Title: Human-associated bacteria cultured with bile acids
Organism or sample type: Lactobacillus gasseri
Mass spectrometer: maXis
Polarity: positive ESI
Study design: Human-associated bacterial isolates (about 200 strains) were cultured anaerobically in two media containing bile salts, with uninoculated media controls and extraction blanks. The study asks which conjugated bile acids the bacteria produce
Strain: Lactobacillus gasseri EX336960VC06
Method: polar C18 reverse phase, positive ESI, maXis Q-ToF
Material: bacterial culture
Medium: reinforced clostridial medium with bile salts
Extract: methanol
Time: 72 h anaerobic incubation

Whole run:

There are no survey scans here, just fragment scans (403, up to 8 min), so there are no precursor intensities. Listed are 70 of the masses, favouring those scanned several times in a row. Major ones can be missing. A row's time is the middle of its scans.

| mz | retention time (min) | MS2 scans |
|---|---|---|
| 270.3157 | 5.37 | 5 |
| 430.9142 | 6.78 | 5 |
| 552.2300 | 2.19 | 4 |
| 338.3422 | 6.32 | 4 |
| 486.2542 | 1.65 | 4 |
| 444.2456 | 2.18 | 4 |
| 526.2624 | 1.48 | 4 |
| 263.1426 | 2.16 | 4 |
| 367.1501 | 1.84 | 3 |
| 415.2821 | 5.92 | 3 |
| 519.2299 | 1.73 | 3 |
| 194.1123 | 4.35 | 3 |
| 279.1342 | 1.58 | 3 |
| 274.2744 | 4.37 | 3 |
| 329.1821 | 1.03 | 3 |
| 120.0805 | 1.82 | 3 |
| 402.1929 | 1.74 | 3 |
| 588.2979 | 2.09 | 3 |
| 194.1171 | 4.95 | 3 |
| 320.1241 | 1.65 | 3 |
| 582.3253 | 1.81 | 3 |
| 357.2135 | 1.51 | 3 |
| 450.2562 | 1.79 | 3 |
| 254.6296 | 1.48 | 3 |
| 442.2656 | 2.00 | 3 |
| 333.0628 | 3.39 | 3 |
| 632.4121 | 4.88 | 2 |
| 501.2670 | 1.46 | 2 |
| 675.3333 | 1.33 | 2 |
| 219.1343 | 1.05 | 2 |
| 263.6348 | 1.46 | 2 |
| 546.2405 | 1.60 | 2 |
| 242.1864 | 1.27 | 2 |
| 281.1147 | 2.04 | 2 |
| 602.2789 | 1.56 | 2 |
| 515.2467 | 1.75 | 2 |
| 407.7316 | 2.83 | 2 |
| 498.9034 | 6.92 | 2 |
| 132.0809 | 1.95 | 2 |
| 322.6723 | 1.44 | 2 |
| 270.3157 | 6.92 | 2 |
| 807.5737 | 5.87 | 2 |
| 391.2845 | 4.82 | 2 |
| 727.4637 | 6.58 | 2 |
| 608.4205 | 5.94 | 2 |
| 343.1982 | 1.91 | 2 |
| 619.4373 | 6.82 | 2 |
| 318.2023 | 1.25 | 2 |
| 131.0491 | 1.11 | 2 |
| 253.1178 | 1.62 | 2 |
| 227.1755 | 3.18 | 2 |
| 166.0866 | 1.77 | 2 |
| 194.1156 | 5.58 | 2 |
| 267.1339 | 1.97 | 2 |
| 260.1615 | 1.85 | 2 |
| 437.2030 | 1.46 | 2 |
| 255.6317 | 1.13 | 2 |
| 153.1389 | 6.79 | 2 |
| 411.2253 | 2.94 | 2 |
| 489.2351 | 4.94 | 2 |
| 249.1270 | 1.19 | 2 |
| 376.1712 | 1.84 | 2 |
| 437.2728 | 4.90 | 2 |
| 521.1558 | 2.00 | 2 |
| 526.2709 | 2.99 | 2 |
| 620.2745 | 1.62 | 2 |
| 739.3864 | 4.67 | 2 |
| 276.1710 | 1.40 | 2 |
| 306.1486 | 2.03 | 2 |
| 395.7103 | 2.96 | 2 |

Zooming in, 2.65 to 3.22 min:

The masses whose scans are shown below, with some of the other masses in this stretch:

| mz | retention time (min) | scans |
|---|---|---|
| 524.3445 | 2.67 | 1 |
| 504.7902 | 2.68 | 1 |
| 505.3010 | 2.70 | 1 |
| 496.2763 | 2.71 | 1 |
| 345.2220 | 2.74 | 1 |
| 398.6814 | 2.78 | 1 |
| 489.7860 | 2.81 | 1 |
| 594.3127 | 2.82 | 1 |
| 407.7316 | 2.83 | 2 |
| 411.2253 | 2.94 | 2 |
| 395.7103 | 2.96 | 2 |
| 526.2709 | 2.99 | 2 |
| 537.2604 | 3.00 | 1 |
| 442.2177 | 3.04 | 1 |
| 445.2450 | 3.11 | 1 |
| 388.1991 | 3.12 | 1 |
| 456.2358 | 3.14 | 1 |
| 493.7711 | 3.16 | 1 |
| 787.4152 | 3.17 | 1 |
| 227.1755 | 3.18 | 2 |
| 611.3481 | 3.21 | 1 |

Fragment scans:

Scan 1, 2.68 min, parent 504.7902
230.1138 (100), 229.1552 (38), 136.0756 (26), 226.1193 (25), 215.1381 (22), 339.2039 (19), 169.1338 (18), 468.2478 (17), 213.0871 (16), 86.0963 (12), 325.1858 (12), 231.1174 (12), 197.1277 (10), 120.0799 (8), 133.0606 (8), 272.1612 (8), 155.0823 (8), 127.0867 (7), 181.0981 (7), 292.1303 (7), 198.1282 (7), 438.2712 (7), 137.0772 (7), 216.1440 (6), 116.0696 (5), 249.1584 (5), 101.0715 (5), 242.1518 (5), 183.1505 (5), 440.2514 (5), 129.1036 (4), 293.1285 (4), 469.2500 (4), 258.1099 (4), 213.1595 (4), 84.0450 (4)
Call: Small ions: 169.1338 C9H17N2O+, 127.0867 C6H11N2O+, 120.0799 C8H10N+, 86.0963 C5H12N+. Formula: undetermined. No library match.

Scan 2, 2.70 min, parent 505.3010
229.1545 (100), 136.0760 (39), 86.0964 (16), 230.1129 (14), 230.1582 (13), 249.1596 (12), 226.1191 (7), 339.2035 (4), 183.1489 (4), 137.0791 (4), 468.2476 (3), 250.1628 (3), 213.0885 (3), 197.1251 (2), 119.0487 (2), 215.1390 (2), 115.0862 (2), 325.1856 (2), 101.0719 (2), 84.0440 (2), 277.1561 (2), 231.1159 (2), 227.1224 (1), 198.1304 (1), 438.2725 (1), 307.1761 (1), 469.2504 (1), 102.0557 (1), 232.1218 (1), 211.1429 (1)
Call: Ion C26H41N4O6+, likely [M+H]+ of C26H40N4O6; structure open. Estimated probability 0.89.
Peak assignments: 86.0964 C5H12N+; 136.0760 C8H10NO+; 226.1191 C10H16N3O3+; 229.1545 C11H21N2O3+; 230.1129 C9H16N3O4+; 249.1596 C14H21N2O2+

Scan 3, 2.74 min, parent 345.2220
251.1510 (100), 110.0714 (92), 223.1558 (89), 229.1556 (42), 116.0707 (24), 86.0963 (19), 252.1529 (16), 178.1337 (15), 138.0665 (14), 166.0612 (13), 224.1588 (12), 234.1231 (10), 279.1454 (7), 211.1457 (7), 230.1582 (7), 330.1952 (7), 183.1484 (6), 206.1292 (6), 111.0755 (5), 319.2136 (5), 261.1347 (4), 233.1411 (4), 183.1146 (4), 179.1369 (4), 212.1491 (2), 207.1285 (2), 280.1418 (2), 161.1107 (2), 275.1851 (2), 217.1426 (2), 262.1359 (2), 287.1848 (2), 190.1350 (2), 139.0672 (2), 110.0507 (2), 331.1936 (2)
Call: Likely magnesium adduct ion: MgC13H34N2O5Na+. Estimated probability 0.51.

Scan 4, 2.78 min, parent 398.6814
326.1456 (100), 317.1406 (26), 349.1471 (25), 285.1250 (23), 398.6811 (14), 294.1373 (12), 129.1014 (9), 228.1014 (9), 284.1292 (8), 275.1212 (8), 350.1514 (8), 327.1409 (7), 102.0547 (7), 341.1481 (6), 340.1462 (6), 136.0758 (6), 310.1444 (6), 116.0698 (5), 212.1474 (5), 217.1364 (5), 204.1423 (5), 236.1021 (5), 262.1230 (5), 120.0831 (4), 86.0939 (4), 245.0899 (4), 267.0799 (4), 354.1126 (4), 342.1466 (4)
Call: Small ions: 136.0758 C8H10NO+, 116.0698 C5H10NO2+, 102.0547 C4H8NO2+. Formula: undetermined. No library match.

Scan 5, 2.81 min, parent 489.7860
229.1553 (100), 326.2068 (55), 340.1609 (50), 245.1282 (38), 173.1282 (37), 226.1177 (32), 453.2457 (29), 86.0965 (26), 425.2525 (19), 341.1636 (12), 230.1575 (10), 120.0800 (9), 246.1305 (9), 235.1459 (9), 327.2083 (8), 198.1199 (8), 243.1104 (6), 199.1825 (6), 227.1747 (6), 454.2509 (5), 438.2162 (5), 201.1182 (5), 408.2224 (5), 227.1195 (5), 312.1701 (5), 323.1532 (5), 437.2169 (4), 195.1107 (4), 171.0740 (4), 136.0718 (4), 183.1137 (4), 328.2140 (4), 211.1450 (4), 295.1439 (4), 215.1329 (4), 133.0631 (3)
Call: Small ions: 120.0800 C8H10N+, 86.0965 C5H12N+. Often a marker: 86.0965 (leucine or isoleucine immonium); isomers are possible. Formula: undetermined. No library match.

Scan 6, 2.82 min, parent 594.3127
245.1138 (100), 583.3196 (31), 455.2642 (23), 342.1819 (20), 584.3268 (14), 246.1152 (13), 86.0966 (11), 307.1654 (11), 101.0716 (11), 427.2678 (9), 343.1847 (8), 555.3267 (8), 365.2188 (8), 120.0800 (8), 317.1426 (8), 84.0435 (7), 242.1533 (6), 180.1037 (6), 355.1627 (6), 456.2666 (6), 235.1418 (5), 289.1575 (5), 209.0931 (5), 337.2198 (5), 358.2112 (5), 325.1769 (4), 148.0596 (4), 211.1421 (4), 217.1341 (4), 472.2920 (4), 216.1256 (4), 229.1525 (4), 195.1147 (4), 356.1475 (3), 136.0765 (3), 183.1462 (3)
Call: Small ions: 120.0800 C8H10N+, 101.0716 C4H9N2O+, 86.0966 C5H12N+, 84.0435 C4H6NO+. Formula: undetermined. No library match.

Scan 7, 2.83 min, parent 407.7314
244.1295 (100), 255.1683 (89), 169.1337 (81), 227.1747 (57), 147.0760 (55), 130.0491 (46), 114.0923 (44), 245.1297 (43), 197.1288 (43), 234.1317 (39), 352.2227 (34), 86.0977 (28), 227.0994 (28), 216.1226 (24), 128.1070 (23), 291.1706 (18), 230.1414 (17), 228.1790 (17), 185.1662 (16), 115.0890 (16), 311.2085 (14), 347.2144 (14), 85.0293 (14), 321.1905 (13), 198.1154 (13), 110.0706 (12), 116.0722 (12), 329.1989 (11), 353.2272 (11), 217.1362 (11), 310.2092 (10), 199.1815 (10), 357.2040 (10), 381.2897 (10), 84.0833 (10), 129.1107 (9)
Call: Small ions: 147.0760 C5H11N2O3+, 130.0491 C5H8NO3+, 114.0923 C6H12NO+, 110.0706 C5H8N3+, 85.0293 C4H5O2+. Formula: undetermined. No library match.

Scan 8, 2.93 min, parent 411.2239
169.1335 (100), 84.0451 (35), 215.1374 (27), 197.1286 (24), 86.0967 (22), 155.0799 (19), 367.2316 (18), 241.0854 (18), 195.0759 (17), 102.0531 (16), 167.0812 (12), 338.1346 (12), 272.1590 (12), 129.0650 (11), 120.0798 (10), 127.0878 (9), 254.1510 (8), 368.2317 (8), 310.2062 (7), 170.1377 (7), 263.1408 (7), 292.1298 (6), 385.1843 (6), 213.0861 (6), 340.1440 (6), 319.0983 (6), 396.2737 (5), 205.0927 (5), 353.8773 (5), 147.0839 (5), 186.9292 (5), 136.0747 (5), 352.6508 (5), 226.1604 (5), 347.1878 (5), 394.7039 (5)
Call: Tentative composition C19H31N4O6+. A better scan would help confirm this. Estimated probability 0.77.
Peak assignments: 84.0451 C4H6NO+; 86.0967 C5H12N+; 120.0798 C8H10N+; 129.0650 C5H9N2O2+; 167.0812 C8H11N2O2+; 169.1335 C9H17N2O+; 195.0759 C9H11N2O3+; 197.1286 C10H17N2O2+; 205.0927 C6H13N4O4+; 213.0861 C9H13N2O4+; 226.1604 C16H20N+; 272.1590 C12H22N3O4+; 292.1298 C14H18N3O4+; 338.1346 C15H20N3O6+ (C4H11N lost)

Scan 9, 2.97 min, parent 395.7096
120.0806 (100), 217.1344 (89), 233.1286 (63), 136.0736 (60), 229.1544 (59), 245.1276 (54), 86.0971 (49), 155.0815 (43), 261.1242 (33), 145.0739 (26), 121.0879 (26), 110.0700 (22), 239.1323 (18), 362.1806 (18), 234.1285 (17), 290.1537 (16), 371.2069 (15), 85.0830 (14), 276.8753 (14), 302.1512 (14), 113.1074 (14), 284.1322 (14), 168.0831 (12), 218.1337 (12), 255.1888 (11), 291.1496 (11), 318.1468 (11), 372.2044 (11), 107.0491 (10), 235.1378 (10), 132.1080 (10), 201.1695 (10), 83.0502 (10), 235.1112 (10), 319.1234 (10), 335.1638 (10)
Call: Small ions: 120.0806 C8H10N+, 113.1074 C6H13N2+, 86.0971 C5H12N+. Often a marker: 120.0806 (phenylalanine immonium), 86.0971 (leucine or isoleucine immonium); isomers are possible. Formula: undetermined. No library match.

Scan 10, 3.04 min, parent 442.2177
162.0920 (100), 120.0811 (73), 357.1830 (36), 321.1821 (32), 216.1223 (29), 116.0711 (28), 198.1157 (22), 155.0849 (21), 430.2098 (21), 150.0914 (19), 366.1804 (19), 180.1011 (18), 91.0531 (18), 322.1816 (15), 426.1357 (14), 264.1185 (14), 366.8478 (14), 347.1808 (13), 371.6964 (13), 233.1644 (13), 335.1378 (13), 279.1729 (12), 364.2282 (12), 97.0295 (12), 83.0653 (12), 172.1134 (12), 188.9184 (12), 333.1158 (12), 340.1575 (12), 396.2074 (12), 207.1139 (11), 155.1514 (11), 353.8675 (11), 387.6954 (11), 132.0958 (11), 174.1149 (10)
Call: Small ions: 155.0849 C12H11+, 120.0811 C8H10N+, 116.0711 C5H10NO2+. Often a marker: 120.0811 (phenylalanine immonium); isomers are possible. Formula: undetermined. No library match.

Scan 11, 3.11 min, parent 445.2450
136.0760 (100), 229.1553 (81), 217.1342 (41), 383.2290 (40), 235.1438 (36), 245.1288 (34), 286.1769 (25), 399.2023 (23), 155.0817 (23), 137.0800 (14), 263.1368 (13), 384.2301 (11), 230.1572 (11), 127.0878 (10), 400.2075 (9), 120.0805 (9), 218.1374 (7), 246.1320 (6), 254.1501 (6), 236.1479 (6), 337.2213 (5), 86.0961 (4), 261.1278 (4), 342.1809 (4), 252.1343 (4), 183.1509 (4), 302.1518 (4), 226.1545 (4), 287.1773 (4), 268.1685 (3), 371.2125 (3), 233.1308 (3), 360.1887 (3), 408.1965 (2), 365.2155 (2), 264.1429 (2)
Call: Losses from the precursor: C2H6O to 399.2023. Small ions: 136.0760 C8H10NO+, 120.0805 C8H10N+. Often a marker: 136.0760 (tyrosine immonium); isomers are possible. Tentative formulas, best first: C23H33N4O5+, score 0.17. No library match.

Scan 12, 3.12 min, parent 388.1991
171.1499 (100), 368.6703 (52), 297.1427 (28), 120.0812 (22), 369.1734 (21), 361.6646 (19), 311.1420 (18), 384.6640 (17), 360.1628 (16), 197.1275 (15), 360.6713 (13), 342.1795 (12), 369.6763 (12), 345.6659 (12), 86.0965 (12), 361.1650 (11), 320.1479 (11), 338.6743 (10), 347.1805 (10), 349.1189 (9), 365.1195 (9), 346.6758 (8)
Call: Small ions: 171.1499 C9H19N2O+, 120.0812 C8H10N+, 86.0965 C5H12N+. Often a marker: 120.0812 (phenylalanine immonium); isomers are possible. Formula: undetermined. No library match.

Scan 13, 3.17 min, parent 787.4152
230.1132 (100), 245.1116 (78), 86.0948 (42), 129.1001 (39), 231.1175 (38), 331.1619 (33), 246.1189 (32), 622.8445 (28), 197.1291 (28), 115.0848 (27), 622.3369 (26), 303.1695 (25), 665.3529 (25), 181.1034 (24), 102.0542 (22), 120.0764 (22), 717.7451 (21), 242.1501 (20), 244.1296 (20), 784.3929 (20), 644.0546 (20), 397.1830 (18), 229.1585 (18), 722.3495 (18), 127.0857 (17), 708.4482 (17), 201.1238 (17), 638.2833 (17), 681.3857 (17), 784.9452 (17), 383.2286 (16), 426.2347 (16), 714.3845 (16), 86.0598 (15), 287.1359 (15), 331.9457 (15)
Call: Small ions: 102.0542 C4H8NO2+, 86.0598 C4H8NO+. Formula: undetermined. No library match.

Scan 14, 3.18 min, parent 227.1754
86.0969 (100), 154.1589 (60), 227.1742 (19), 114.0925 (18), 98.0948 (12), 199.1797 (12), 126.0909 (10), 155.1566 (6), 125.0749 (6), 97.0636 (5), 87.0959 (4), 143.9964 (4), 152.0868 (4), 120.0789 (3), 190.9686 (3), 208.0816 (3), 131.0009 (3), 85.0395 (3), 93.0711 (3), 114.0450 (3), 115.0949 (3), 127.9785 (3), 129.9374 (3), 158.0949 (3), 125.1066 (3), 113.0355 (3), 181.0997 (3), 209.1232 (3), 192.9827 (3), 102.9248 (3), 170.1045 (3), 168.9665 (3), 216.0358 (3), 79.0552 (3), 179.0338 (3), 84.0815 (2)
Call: Composition C12H23N2O2+; not identified further. Estimated probability 0.97. Class: Carboxylic acids and derivatives. A better scan would help confirm this.
Peak assignments: 86.0969 C5H12N+; 126.0909 C7H12NO+; 154.1589 C10H20N+ (C2H3NO2 lost); 199.1797 C11H23N2O+ (CO lost); 227.1742 precursor

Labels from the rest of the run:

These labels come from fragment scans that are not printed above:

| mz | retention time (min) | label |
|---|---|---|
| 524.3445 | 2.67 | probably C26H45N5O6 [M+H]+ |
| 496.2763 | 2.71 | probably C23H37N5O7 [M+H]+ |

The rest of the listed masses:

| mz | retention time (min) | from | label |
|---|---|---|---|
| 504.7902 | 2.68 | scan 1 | unknown |
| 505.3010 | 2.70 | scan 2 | probably C26H40N4O6 [M+H]+ |
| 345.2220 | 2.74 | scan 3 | probably a magnesium adduct ion |
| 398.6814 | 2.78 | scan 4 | unknown |
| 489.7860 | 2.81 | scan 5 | unknown |
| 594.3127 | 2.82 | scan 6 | unknown |
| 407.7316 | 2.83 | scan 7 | unknown |
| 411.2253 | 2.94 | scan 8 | tentatively C19H31N4O6+ |
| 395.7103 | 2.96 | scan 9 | unknown |
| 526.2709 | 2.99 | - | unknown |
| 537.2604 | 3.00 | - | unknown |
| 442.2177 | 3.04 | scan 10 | unknown |
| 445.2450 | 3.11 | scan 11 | unknown |
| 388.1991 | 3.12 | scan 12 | unknown |
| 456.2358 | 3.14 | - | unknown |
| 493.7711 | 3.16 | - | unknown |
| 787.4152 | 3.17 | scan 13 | unknown |
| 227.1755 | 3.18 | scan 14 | probably C12H23N2O2+ |
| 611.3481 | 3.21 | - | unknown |